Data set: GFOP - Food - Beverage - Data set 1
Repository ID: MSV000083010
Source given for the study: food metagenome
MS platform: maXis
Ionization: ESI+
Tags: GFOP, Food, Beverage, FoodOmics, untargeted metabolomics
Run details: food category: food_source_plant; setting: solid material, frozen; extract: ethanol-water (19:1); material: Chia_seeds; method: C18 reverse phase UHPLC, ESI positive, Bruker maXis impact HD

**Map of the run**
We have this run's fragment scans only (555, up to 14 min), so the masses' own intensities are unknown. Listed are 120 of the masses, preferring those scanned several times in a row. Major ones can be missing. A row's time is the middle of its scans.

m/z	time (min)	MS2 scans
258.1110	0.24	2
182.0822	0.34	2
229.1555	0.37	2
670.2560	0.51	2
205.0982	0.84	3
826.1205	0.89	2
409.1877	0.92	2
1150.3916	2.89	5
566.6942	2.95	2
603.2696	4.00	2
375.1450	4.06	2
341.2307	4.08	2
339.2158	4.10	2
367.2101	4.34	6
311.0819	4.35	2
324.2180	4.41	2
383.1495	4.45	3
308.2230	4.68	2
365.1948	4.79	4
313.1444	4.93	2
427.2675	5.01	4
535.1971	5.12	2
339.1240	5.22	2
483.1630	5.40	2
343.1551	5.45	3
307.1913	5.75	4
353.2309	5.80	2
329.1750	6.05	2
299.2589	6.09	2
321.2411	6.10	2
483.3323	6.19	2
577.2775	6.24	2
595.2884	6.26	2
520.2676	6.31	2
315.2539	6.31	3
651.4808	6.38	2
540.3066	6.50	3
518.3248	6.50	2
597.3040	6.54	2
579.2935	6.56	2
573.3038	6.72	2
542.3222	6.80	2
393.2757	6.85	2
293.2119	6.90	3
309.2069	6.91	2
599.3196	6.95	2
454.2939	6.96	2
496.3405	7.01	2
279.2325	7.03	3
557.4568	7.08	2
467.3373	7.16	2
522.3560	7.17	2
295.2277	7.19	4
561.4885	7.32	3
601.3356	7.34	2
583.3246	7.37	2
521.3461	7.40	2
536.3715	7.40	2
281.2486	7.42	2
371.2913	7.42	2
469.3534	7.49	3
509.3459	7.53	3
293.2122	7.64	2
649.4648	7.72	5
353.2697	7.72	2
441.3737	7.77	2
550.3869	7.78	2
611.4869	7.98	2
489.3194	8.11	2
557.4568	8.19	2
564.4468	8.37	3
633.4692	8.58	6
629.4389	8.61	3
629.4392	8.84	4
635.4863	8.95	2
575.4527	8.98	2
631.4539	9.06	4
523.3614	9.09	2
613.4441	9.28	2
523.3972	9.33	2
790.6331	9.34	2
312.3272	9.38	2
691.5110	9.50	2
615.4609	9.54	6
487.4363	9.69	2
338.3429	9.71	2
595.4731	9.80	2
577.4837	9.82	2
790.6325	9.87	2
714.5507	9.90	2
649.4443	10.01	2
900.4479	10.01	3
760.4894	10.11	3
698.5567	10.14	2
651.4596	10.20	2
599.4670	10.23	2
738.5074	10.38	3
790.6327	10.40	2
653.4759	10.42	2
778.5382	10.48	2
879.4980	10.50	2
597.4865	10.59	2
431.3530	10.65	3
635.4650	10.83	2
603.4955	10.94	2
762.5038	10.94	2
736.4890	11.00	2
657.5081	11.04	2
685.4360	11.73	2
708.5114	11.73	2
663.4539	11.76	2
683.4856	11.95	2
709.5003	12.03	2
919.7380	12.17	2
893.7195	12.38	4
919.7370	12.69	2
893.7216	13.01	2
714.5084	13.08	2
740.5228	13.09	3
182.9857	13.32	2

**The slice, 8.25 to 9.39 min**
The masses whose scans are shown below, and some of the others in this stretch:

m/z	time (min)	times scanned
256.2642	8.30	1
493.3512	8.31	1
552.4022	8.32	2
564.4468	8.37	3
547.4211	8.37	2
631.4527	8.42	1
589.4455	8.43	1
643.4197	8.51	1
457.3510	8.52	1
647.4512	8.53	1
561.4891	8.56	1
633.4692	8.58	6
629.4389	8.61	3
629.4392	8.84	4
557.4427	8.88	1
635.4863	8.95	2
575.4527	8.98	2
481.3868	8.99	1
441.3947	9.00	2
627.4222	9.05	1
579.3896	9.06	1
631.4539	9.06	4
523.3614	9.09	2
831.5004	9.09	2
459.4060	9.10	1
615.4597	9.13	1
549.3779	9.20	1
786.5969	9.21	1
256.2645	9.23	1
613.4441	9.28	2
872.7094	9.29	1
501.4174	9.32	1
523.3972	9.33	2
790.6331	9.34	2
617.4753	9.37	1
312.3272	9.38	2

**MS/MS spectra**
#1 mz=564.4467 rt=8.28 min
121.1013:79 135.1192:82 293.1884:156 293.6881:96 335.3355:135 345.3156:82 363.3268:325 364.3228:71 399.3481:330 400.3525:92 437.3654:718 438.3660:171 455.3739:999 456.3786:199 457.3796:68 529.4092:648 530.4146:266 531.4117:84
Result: C30H62NO8+; most likely C30H58O8 as [M+NH4]+. No structure assigned. Likely class: Glycerolipids. This scan alone may not settle the call.
Chance of each structure for C30H58O8 [M+NH4]+: bis(2,3-dihydroxypropyl) tetracosanedioate, O=C(CCCCCCCCCCCCCCCCCCCCCCC(=O)OCC(O)CO)OCC(O)CO 0.24; O=C(CCCCCCCCCCCCCCCCCCCCCCC(=O)OC(CO)CO)OC(CO)CO (in silico) 0.04; something else 0.72
Peak assignments: 455.3739 C27H51O5+; 437.3654 C27H49O4+; 399.3481 C24H47O4+; 121.1013 C9H13+

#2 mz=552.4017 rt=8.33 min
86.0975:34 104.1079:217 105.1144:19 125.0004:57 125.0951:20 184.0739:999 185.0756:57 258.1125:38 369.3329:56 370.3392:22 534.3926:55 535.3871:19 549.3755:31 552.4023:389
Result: lysophosphatidylcholine; LPC 20:0; C28H58NO7P; [M+H]+. The spectrum gives chain length, not branching or attachment site.
Peak assignments: 552.4023 C28H59NO7P+ precursor; 534.3926 C28H57NO6P+; 184.0739 C5H15NO4P+; 125.0004 C2H6O4P+; 104.1079 C5H14NO+

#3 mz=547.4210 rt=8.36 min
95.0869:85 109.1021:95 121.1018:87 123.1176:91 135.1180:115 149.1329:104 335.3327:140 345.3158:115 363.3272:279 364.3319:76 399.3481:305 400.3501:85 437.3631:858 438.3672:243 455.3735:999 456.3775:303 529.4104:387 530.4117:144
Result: Appears at about the same time as scan 1, and the two masses fit one molecule, C30H58O8, as [M+NH4]+ there and [M+H]+ here. The ion is then C30H59O8+.
Chance of each structure for C30H58O8 [M+H]+: bis(2,3-dihydroxypropyl) tetracosanedioate, O=C(CCCCCCCCCCCCCCCCCCCCCCC(=O)OCC(O)CO)OCC(O)CO 0.45; something else 0.55
Peak assignments: 529.4104 C30H57O7+; 455.3735 C27H51O5+; 437.3631 C27H49O4+; 399.3481 C24H47O4+; 335.3327 C23H43O+; 149.1329 C11H17+; 135.1180 C10H15+; 123.1176 C9H15+; 121.1018 C9H13+; 109.1021 C8H13+; 95.0869 C7H11+

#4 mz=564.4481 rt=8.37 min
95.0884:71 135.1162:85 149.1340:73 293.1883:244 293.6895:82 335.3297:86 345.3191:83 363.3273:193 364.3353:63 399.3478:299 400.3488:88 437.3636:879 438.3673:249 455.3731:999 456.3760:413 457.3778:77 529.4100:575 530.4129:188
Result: C30H62NO8+; most likely C30H58O8 as [M+NH4]+. No structure assigned.

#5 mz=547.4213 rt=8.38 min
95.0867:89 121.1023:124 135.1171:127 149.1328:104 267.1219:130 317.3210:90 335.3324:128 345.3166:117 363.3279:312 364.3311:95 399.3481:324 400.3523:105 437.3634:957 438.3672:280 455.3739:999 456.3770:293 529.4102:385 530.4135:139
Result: Elutes with scan 1, and together they fit one molecule, C30H58O8, as [M+NH4]+ there and [M+H]+ here. The ion is then C30H59O8+.
Chance of each structure for C30H58O8 [M+H]+: bis(2,3-dihydroxypropyl) tetracosanedioate, O=C(CCCCCCCCCCCCCCCCCCCCCCC(=O)OCC(O)CO)OCC(O)CO 0.45; something else 0.55
Peak assignments: 529.4102 C30H57O7+; 455.3739 C27H51O5+; 437.3634 C27H49O4+; 399.3481 C24H47O4+; 335.3324 C23H43O+; 149.1328 C11H17+; 135.1171 C10H15+; 121.1023 C9H13+; 95.0867 C7H11+

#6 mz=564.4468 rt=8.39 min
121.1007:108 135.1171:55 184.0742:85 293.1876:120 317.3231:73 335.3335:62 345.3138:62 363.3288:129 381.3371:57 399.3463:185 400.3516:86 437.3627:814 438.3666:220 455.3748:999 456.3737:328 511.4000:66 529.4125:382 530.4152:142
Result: C30H62NO8+; most likely C30H58O8 as [M+NH4]+. No structure assigned. Likely class: Glycerolipids.
Chance of each structure for C30H58O8 [M+NH4]+: bis(2,3-dihydroxypropyl) tetracosanedioate, O=C(CCCCCCCCCCCCCCCCCCCCCCC(=O)OCC(O)CO)OCC(O)CO 0.29; O=C(CCCCCCCCCCCCCCCCCCCCCCC(=O)OC(CO)CO)OC(CO)CO (in silico) 0.04; something else 0.67
Peak assignments: 529.4125 C30H57O7+; 511.4000 C30H55O6+; 455.3748 C27H51O5+; 437.3627 C27H49O4+; 135.1171 C10H15+

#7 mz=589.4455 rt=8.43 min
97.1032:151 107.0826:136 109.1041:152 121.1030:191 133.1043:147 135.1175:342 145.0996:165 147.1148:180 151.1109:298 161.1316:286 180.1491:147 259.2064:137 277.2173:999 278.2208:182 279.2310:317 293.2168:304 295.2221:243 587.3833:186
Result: By mass alone: 135.1175 C10H15+, 121.1030 C9H13+. No formula scored well. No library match.

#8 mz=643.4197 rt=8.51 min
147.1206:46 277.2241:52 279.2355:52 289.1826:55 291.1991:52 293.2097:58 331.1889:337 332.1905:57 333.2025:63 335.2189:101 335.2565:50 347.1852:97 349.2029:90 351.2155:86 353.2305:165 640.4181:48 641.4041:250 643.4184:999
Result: Tentative composition C36H60NaO8+.
Peak assignments: 643.4184 C36H60NaO8+ precursor; 347.1852 C18H28NaO5+; 335.2565 C19H36NaO3+; 331.1889 C18H28NaO4+; 293.2097 C16H30NaO3+; 291.1991 C18H27O3+; 289.1826 C18H25O3+; 279.2355 C18H31O2+

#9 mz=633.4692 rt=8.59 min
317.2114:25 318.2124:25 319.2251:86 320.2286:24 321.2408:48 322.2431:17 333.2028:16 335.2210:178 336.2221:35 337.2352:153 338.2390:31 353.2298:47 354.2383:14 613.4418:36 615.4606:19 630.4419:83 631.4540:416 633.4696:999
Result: Tentative composition C36H66NaO7+. The call may need more than this one scan.

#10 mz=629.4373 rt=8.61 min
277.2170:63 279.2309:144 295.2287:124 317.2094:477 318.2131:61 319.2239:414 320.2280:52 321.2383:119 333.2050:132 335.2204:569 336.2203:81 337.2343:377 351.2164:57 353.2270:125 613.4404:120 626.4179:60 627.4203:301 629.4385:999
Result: Tentative composition C36H62NaO7+. This scan alone may not settle the call.

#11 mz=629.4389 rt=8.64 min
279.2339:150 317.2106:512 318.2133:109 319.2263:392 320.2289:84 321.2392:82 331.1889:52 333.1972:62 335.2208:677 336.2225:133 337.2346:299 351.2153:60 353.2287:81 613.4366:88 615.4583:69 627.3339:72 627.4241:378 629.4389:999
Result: C36H62NaO7+; most likely C36H62O7 as [M+Na]+. No structure assigned. Likely class: Fatty Acyls. This scan alone may not settle the call.
Peak assignments: 629.4389 C36H62NaO7+ precursor; 351.2153 C18H32NaO5+; 335.2208 C18H32NaO4+; 331.1889 C18H28NaO4+; 319.2263 C18H32NaO3+; 317.2106 C18H30NaO3+; 279.2339 C18H31O2+

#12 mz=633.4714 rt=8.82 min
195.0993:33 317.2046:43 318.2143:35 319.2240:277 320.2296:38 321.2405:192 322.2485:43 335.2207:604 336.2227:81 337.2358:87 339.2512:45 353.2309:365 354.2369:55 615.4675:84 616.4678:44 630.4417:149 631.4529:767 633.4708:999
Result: Tentative composition C36H66NaO7+. The call may need more than this one scan.
Peak assignments: 633.4708 C36H66NaO7+ precursor; 615.4675 C36H64NaO6+; 353.2309 C18H34NaO5+; 339.2512 C18H36NaO4+; 337.2358 C18H34NaO4+; 335.2207 C18H32NaO4+; 321.2405 C18H34NaO3+; 195.0993 C9H16NaO3+

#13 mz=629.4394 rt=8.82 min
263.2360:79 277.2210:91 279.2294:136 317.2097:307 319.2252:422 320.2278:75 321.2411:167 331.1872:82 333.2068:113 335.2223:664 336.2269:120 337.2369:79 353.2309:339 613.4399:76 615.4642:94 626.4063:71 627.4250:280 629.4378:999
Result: No formula scored well. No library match.

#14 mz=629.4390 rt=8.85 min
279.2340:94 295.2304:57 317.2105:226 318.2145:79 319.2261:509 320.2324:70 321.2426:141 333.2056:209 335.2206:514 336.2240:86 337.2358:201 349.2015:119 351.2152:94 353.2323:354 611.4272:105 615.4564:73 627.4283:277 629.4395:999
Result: C36H62NaO7+; most likely C36H62O7 as [M+Na]+. No structure assigned. Likely class: Fatty Acyls. This scan alone may not settle the call.
Peak assignments: 629.4395 C36H62NaO7+ precursor; 353.2323 C18H34NaO5+; 351.2152 C18H32NaO5+; 337.2358 C18H34NaO4+; 335.2206 C18H32NaO4+; 333.2056 C18H30NaO4+; 319.2261 C18H32NaO3+; 317.2105 C18H30NaO3+; 295.2304 C18H31O3+; 279.2340 C18H31O2+

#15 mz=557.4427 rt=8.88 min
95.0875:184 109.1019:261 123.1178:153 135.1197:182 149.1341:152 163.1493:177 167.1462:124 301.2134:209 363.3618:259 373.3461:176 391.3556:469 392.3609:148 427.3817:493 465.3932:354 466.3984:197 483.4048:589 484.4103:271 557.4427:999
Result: By mass alone: 163.1493 C12H19+, 149.1341 C11H17+, 123.1178 C9H15+, 109.1019 C8H13+. No formula scored well. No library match.

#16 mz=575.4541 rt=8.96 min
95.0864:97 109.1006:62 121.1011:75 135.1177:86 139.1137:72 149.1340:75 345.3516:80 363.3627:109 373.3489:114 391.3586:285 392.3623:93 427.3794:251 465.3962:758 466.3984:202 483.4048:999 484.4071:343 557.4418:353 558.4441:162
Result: [M+H]+ of C32H62O8; a weak lead is bis[(2S)-2,3-dihydroxypropyl] hexacosanedioate, O=C(CCCCCCCCCCCCCCCCCCCCCCCCC(=O)OCC(O)CO)OCC(O)CO or something close to it. Likely class: Glycerolipids.
Peak assignments: 557.4418 C32H61O7+; 483.4048 C29H55O5+; 465.3962 C29H53O4+; 427.3794 C26H51O4+; 363.3627 C25H47O+; 149.1340 C11H17+; 139.1137 C9H15O+; 135.1177 C10H15+; 121.1011 C9H13+; 95.0864 C7H11+

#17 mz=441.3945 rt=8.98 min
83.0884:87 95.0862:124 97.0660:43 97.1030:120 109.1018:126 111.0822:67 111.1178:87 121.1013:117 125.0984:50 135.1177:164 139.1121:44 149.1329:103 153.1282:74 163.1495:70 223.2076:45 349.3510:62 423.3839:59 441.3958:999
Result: Tentatively the lipid MG 24:1 (C27H52O4, [M+H]+).
Peak assignments: 441.3958 C27H53O4+ precursor; 423.3839 C27H51O3+; 349.3510 C24H45O+; 223.2076 C15H27O+; 163.1495 C12H19+; 153.1282 C10H17O+; 149.1329 C11H17+; 139.1121 C9H15O+; 135.1177 C10H15+; 121.1013 C9H13+; 111.1178 C8H15+; 111.0822 C7H11O+; 109.1018 C8H13+; 97.0660 C6H9O+; 95.0862 C7H11+

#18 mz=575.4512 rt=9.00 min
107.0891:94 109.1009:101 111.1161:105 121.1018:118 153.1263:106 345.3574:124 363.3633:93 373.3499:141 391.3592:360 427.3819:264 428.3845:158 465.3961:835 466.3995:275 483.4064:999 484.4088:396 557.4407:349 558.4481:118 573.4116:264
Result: C32H63O8+; most likely C32H62O8 as [M+H]+. No structure assigned.

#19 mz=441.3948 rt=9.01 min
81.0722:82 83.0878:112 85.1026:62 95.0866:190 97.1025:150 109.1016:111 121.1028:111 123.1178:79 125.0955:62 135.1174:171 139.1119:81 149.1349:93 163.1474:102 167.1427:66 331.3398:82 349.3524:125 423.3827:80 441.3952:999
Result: Tentatively the lipid MG 24:1 (C27H52O4, [M+H]+).
Peak assignments: 441.3952 C27H53O4+ precursor; 331.3398 C24H43+; 139.1119 C9H15O+; 135.1174 C10H15+; 123.1178 C9H15+; 121.1028 C9H13+; 109.1016 C8H13+; 97.1025 C7H13+; 95.0866 C7H11+; 85.1026 C6H13+

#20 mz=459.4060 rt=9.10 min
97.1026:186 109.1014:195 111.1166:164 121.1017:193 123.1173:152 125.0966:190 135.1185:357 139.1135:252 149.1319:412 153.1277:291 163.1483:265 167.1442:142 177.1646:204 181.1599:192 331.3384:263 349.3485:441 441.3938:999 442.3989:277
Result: Composition C27H55O5+; not identified further. Likely class: Fatty Acyls.
Peak assignments: 349.3485 C24H45O+; 331.3384 C24H43+; 181.1599 C12H21O+; 177.1646 C13H21+; 167.1442 C11H19O+; 163.1483 C12H19+; 153.1277 C10H17O+; 139.1135 C9H15O+; 135.1185 C10H15+; 125.0966 C8H13O+; 123.1173 C9H15+; 121.1017 C9H13+; 111.1166 C8H15+; 109.1014 C8H13+; 97.1026 C7H13+

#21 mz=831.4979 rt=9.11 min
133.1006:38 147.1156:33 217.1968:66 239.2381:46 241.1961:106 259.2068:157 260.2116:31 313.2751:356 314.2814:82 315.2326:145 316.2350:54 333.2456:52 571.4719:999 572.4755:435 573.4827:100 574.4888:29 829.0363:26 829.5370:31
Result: Composition C43H76O13P+; not identified further. Likely class: Glycerophospholipids.
Peak assignments: 333.2456 C21H33O3+; 315.2326 C21H31O2+; 313.2751 C19H37O3+; 259.2068 C18H27O+; 241.1961 C18H25+; 239.2381 C16H31O+; 217.1968 C16H25+

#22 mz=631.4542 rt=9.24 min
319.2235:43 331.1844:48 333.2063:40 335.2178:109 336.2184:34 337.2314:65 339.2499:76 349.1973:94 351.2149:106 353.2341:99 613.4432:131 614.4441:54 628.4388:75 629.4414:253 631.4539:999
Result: Formula candidates: C33H63N2O9+ 0.38. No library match.

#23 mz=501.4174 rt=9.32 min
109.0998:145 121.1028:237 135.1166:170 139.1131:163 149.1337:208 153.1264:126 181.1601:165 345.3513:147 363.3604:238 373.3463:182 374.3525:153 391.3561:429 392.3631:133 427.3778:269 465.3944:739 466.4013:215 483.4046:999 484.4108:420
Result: By mass alone: 149.1337 C11H17+, 139.1131 C9H15O+, 121.1028 C9H13+. No formula scored well. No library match.

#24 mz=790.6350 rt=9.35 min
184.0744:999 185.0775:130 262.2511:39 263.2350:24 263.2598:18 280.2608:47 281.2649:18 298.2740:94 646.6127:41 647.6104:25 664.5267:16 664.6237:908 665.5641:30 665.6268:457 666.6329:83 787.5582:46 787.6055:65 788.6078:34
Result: [M+H]+ of PC 36:0, C44H88NO8P (rule-based lipid annotation).
Peak assignments: 184.0744 C5H15NO4P+

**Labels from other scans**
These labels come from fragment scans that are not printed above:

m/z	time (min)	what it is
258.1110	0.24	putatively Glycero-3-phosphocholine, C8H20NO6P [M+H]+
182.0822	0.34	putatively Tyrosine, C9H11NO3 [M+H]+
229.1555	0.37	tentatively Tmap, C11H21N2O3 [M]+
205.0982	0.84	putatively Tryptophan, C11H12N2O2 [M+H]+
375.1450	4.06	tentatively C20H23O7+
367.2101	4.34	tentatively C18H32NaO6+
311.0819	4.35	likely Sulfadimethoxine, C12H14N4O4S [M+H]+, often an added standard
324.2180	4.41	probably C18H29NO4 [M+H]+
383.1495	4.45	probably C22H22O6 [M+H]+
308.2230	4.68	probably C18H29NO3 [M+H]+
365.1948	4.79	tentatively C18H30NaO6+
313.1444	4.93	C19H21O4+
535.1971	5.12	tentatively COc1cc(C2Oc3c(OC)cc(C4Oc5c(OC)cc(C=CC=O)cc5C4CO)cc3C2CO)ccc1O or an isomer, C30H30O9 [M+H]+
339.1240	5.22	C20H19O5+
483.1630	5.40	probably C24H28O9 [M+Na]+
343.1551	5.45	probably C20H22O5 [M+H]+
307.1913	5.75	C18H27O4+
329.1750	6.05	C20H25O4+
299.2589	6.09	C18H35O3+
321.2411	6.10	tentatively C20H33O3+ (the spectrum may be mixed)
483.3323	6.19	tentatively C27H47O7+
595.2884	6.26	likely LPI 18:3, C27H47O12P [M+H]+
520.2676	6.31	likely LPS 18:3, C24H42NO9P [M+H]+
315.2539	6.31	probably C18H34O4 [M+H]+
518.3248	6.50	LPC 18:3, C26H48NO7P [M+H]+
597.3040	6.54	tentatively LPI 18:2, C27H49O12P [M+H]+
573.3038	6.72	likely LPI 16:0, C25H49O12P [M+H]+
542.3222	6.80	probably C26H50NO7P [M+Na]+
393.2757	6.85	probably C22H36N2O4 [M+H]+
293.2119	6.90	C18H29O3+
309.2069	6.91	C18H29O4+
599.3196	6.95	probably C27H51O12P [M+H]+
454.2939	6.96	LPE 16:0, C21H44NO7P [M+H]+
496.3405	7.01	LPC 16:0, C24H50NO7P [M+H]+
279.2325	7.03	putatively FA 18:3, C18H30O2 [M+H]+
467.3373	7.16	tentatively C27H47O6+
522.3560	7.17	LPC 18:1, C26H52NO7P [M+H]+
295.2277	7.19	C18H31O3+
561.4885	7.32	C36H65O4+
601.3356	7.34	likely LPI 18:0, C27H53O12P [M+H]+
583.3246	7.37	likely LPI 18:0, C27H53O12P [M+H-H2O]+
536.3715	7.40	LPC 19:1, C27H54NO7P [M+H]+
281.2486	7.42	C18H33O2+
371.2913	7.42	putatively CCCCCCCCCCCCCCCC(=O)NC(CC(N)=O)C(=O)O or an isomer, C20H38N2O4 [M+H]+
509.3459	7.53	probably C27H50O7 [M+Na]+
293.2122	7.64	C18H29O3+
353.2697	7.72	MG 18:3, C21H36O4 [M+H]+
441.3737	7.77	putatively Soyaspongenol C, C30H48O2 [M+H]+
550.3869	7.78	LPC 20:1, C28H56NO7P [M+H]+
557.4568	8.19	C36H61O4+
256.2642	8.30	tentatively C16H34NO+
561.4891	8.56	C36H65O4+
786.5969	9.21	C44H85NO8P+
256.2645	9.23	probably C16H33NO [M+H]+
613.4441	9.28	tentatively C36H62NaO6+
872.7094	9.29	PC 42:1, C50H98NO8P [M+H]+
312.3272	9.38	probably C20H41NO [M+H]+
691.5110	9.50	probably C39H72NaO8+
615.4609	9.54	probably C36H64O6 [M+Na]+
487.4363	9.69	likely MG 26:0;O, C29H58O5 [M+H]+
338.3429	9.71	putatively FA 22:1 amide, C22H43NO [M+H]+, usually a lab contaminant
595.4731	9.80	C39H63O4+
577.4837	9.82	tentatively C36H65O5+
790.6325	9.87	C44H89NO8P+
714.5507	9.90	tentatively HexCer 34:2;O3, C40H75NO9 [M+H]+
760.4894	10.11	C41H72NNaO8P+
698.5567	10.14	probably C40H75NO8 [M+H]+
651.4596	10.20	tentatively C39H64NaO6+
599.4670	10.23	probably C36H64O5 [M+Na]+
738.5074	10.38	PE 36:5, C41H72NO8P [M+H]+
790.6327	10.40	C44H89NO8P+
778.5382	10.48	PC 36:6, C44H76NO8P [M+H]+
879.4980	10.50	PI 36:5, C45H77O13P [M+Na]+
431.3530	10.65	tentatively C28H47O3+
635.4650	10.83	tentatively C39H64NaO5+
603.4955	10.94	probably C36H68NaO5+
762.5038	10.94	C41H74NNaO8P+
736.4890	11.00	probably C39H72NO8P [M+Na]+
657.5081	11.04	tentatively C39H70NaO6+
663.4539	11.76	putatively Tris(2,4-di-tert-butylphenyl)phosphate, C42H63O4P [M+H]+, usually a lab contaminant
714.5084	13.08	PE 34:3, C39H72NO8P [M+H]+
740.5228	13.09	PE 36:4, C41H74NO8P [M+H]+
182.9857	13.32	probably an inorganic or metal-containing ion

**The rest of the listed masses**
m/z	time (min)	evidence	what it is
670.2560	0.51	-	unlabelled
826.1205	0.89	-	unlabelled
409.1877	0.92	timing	probably [2M+H]+ of the molecule that gives 205.0982 (putatively Tryptophan)
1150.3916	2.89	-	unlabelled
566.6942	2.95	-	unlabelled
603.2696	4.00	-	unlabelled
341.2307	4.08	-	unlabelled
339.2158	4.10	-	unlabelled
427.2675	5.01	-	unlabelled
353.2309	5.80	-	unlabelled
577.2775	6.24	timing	probably [M+H-H2O]+ of the molecule that gives 595.2884 (likely LPI 18:3)
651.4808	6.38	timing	probably [2M+Na]+ of the molecule that gives 315.2539 (C18H34O4)
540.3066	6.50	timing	probably [M+Na]+ of the molecule that gives 518.3248 (LPC 18:3)
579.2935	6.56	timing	probably [M+H-H2O]+ of the molecule that gives 597.3040 (tentatively LPI 18:2)
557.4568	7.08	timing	probably [2M+H]+ of the molecule that gives 279.2325 (putatively FA 18:3)
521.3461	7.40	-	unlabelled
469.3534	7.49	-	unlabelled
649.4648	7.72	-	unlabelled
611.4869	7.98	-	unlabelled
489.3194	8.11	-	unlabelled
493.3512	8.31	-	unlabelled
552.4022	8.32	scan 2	LPC 20:0, C28H58NO7P [M+H]+
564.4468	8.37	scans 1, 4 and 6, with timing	probably [M+NH4]+ of the molecule that gives 547.4211 (C30H58O8)
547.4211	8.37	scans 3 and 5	probably C30H58O8 [M+H]+
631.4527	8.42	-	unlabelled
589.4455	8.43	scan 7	unlabelled
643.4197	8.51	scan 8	tentatively C36H60NaO8+
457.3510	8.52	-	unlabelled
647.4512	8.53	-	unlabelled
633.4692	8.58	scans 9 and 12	tentatively C36H66NaO7+
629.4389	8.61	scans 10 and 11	probably C36H62O7 [M+Na]+
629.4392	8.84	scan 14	probably C36H62O7 [M+Na]+
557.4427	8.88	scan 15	unlabelled
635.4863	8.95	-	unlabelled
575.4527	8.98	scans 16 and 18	tentatively bis[(2S)-2,3-dihydroxypropyl] hexacosanedioate or an isomer, C32H62O8 [M+H]+
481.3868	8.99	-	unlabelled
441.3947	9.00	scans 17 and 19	tentatively MG 24:1, C27H52O4 [M+H]+
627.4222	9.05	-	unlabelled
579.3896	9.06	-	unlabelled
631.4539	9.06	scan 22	unlabelled
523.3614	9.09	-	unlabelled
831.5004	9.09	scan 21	C43H76O13P+
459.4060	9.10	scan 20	C27H55O5+
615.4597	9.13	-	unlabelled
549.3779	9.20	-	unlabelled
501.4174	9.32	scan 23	unlabelled
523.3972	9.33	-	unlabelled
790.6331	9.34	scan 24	PC 36:0, C44H88NO8P [M+H]+
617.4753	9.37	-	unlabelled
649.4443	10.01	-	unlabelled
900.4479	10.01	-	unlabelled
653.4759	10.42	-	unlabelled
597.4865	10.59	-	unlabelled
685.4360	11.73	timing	probably [M+Na]+ of the molecule that gives 663.4539 (putatively Tris(2,4-di-tert-butylphenyl)phosphate), usually a lab contaminant
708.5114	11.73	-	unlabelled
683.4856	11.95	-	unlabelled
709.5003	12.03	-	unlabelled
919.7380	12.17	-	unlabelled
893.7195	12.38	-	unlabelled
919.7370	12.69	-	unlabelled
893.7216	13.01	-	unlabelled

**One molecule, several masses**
- At 0.84 min, 2 masses probably come from one molecule, putatively Tryptophan (C11H12N2O2): 205.0982 [M+H]+ and 409.1877 [2M+H]+.
- At 6.26 min, 2 masses probably come from one molecule, likely LPI 18:3 (C27H47O12P): 595.2884 [M+H]+ and 577.2775 [M+H-H2O]+.
- At 6.31 min, 2 masses probably come from one molecule, C18H34O4: 315.2539 [M+H]+ and 651.4808 [2M+Na]+.
- At 6.50 min, 2 masses probably come from one molecule, LPC 18:3 (C26H48NO7P): 518.3248 [M+H]+ and 540.3066 [M+Na]+.
- At 6.54 min, 2 masses probably come from one molecule, tentatively LPI 18:2 (C27H49O12P): 597.3040 [M+H]+ and 579.2935 [M+H-H2O]+.
- At 7.03 min, 2 masses probably come from one molecule, putatively FA 18:3 (C18H30O2): 279.2325 [M+H]+ and 557.4568 [2M+H]+.
- At 8.37 min, 2 masses probably come from one molecule, C30H58O8: 547.4211 [M+H]+ and 564.4468 [M+NH4]+.
- At 11.76 min, 2 masses probably come from one molecule, putatively Tris(2,4-di-tert-butylphenyl)phosphate (C42H63O4P), usually a lab contaminant: 663.4539 [M+H]+ and 685.4360 [M+Na]+.